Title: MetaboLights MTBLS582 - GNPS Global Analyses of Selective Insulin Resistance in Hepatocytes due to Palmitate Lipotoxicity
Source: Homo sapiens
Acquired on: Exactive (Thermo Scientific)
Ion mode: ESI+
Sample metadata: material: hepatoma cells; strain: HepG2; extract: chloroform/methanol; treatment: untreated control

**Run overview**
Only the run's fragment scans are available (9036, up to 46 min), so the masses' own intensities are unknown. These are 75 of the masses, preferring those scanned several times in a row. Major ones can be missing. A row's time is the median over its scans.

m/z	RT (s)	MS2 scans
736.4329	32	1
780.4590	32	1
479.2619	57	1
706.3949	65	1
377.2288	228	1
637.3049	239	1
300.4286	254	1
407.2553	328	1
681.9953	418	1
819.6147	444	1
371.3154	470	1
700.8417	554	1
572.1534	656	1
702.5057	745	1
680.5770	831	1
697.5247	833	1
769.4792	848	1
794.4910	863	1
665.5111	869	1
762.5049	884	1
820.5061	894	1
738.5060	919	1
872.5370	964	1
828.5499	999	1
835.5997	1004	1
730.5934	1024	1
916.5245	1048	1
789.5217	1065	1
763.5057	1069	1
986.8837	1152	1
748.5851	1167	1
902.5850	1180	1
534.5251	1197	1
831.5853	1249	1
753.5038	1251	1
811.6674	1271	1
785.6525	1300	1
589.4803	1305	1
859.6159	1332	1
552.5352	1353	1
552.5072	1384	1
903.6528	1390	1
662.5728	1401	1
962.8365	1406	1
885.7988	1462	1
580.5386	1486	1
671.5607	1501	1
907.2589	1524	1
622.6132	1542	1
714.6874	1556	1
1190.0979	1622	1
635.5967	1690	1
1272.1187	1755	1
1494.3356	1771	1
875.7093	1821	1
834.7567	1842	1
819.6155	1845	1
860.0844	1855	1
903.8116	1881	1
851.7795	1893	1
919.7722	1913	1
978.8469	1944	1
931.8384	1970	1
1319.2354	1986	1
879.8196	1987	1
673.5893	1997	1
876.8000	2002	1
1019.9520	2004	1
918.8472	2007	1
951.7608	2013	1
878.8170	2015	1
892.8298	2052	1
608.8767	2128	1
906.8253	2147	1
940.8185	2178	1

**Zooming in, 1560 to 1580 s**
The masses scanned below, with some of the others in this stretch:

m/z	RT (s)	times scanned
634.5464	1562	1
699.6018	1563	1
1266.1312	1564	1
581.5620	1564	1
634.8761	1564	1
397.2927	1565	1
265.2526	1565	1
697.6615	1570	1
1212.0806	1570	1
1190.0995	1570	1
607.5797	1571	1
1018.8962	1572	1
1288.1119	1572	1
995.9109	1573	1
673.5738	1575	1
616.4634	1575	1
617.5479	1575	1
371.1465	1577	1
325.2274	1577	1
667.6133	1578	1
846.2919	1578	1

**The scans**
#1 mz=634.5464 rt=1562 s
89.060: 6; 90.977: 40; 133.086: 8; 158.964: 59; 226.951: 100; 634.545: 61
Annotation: Likely inorganic or metal-containing ion.

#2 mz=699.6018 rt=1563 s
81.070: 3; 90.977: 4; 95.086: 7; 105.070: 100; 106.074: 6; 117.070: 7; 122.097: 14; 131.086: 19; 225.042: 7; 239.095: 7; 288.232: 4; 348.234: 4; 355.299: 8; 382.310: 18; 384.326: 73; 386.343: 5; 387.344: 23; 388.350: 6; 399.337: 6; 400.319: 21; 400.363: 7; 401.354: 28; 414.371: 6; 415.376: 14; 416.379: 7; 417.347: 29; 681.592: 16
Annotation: Tentative composition C44H79N2O4+.
Peak formulas, by exact mass:
  95.086 C7H11+
  105.070 C8H9+
  117.070 C9H9+
  122.097 C8H12N+
  131.086 C10H11+
  386.343 C26H44NO+
  399.337 C26H43N2O+
  401.354 C26H45N2O+
Ranked candidates for C44H78N2O4 [M+H]+:
  CCCCCCC(O)CC=CCCCCCCCC(=O)NCc1cccc(CNC(=O)CCCCCCCCCCC(O)CCCCCC)c1 (in silico): 15%
  other: 85%

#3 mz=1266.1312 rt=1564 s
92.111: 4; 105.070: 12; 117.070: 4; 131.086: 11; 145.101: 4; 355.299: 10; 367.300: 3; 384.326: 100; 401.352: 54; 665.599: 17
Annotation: By mass alone: 131.086 C10H11+, 105.070 C8H9+. No formula scored well. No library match.

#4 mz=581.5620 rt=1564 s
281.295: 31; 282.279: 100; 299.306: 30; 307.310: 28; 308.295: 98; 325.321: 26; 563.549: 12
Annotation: Ion C36H73N2O3+, likely [M+H]+ of C36H72N2O3; structure open.

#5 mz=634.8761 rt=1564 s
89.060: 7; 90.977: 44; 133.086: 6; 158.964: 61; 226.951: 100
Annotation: Likely salt cluster ion.

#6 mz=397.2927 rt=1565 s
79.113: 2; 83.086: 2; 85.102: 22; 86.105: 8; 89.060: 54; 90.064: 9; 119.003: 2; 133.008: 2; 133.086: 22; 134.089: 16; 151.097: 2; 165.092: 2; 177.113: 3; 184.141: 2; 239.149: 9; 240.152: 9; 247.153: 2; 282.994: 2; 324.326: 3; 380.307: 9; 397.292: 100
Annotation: By mass alone: 89.060 C4H9O2+, 85.102 C6H13+. Commonly read as 89.060 (polyethylene glycol unit), though other structures fit. No formula scored well. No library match.

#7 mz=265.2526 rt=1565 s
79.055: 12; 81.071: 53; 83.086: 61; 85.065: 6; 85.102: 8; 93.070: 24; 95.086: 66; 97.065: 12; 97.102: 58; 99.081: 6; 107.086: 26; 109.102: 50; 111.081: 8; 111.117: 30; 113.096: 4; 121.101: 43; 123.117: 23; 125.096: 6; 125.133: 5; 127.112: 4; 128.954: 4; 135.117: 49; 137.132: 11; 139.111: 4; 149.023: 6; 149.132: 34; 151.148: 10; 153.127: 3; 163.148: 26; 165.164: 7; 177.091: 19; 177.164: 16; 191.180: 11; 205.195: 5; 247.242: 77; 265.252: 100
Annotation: The ion is C18H33O+.
Peak formulas, by exact mass:
  79.055 C6H7+ loss of C12H26O
  81.071 C6H9+ loss of C12H24O
  83.086 C6H11+ loss of C12H22O
  85.065 C5H9O+ loss of C13H24
  85.102 C6H13+ loss of C12H20O
  93.070 C7H9+ loss of C11H24O
  95.086 C7H11+ loss of C11H22O
  97.065 C6H9O+ loss of C12H24
  97.102 C7H13+ loss of C11H20O
  99.081 C6H11O+ loss of C12H22
  107.086 C8H11+ loss of C10H22O
  109.102 C8H13+ loss of C10H20O
  111.081 C7H11O+ loss of C11H22
  111.117 C8H15+ loss of C10H18O
  113.096 C7H13O+ loss of C11H20
  121.101 C9H13+ loss of C9H20O
  123.117 C9H15+ loss of C9H18O
  125.096 C8H13O+ loss of C10H20
  125.133 C9H17+ loss of C9H16O
  127.112 C8H15O+ loss of C10H18
  135.117 C10H15+ loss of C8H18O
  137.132 C10H17+ loss of C8H16O
  139.111 C9H15O+ loss of C9H18
  149.132 C11H17+ loss of C7H16O
  151.148 C11H19+ loss of C7H14O
  153.127 C10H17O+ loss of C8H16
  163.148 C12H19+ loss of C6H14O
  165.164 C12H21+ loss of C6H12O
  177.164 C13H21+ loss of C5H12O
  191.180 C14H23+ loss of C4H10O
  205.195 C15H25+ loss of C3H8O
  265.252 C18H33O+ (precursor)

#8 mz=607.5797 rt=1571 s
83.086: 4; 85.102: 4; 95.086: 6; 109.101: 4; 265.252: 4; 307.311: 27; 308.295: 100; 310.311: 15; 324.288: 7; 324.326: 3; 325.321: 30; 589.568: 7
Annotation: Ion C38H75N2O3+, likely [M+H]+ of C38H74N2O3; structure open.

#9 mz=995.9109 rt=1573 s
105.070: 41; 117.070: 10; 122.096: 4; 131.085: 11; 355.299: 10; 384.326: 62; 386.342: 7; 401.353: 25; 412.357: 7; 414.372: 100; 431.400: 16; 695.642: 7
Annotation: By mass alone: 117.070 C9H9+, 105.070 C8H9+. No formula scored well. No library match.

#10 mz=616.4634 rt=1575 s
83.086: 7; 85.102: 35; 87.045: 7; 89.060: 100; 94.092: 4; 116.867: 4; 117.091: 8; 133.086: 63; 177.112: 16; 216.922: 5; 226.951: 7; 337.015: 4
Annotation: Tentatively CCCCCCCCCCOCCOCCOCCOCCOCCOCCOCCOCCOCCOCCO or a related isomer (C30H62O11, [M+NH4]+). Class: Organooxygen compounds.
Peak formulas, by exact mass:
  83.086 C6H11+
  85.102 C6H13+
  87.045 C4H7O2+
  89.060 C4H9O2+
  117.091 C6H13O2+
  133.086 C6H13O3+
  177.112 C8H17O4+
Ranked candidates for C30H62O11 [M+NH4]+:
  CCCCCCCCCCOCCOCCOCCOCCOCCOCCOCCOCCOCCOCCO: 37%
  other: 63%

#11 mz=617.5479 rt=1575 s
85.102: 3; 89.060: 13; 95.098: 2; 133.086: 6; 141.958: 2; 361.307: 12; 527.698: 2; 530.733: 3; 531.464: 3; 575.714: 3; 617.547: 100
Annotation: By mass alone: 133.086 C6H13O3+, 89.060 C4H9O2+, 85.102 C6H13+. Commonly read as 133.086 (polyethylene glycol unit), 89.060 (polyethylene glycol unit), though other structures fit. No formula scored well. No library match.

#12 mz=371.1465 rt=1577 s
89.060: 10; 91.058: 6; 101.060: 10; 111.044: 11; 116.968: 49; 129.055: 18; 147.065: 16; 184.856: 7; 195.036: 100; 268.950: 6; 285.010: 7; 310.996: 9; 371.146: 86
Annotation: Likely metal adduct ion.

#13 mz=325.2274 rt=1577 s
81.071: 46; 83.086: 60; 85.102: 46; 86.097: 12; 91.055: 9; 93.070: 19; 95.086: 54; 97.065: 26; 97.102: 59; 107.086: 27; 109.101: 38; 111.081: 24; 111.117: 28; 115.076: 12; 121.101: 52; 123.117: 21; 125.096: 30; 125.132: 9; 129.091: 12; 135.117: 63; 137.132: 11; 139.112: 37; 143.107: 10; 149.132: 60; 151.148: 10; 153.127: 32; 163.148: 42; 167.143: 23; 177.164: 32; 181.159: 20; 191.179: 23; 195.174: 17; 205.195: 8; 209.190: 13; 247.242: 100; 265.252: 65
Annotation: The ion is C21H29N2O+.
Peak formulas, by exact mass:
  81.071 C6H9+
  83.086 C6H11+
  85.102 C6H13+
  86.097 C5H12N+
  91.055 C7H7+
  93.070 C7H9+
  95.086 C7H11+
  97.065 C6H9O+
  97.102 C7H13+
  107.086 C8H11+
  109.101 C8H13+
  111.081 C7H11O+
  111.117 C8H15+
  121.101 C9H13+
  123.117 C9H15+
  125.096 C8H13O+
  125.132 C9H17+
  135.117 C10H15+ loss of C11H14N2O
  137.132 C10H17+ loss of C11H12N2O
  139.112 C9H15O+ loss of C12H14N2
  149.132 C11H17+ loss of C10H12N2O
  151.148 C11H19+ loss of C10H10N2O
  153.127 C10H17O+ loss of C11H12N2
  163.148 C12H19+ loss of C9H10N2O
  167.143 C11H19O+ loss of C10H10N2
  177.164 C13H21+ loss of C8H8N2O
  181.159 C12H21O+ loss of C9H8N2
  191.179 C14H23+ loss of C7H6N2O
  195.174 C13H23O+ loss of C8H6N2
  209.190 C14H25O+ loss of C7H4N2

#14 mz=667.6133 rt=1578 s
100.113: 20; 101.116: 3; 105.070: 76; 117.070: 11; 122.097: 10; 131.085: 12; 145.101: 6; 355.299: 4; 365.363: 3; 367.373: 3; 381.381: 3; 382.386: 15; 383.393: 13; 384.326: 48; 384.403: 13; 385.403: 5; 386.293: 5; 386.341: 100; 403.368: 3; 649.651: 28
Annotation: By mass alone: 131.085 C10H11+, 122.097 C8H12N+, 117.070 C9H9+, 105.070 C8H9+, 100.113 C6H14N+. No formula scored well. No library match.

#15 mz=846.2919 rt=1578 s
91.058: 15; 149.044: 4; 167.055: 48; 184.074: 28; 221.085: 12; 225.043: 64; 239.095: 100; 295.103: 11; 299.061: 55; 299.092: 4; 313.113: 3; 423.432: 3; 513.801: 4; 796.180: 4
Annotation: Likely siloxane background ion.

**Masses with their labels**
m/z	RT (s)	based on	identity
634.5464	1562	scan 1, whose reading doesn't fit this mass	unknown
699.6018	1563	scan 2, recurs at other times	tentatively C44H79N2O4+ (perhaps background, or a peak's tail)
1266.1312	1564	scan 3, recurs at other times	unknown (perhaps background, or a peak's tail)
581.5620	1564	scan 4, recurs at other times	probably C36H72N2O3 [M+H]+ (perhaps background, or a peak's tail)
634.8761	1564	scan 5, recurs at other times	probably a salt cluster ion (perhaps background, or a peak's tail)
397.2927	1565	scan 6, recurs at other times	unknown (perhaps background, or a peak's tail)
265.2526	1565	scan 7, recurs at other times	C18H33O+ (perhaps background, or a peak's tail)
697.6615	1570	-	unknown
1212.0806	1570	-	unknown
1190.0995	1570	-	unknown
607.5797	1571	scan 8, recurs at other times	probably C38H74N2O3 [M+H]+ (perhaps background, or a peak's tail)
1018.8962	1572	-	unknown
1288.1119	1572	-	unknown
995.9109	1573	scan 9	unknown
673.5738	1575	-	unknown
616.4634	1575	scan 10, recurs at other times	tentatively CCCCCCCCCCOCCOCCOCCOCCOCCOCCOCCOCCOCCOCCO or an isomer, C30H62O11 [M+NH4]+, usually a lab contaminant (perhaps background, or a peak's tail)
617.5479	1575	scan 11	unknown
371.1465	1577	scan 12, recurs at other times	probably a metal adduct ion (perhaps background, or a peak's tail)
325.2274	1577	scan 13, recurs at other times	C21H29N2O+ (perhaps background, or a peak's tail)
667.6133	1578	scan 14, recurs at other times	unknown (perhaps background, or a peak's tail)
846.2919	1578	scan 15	probably a siloxane background ion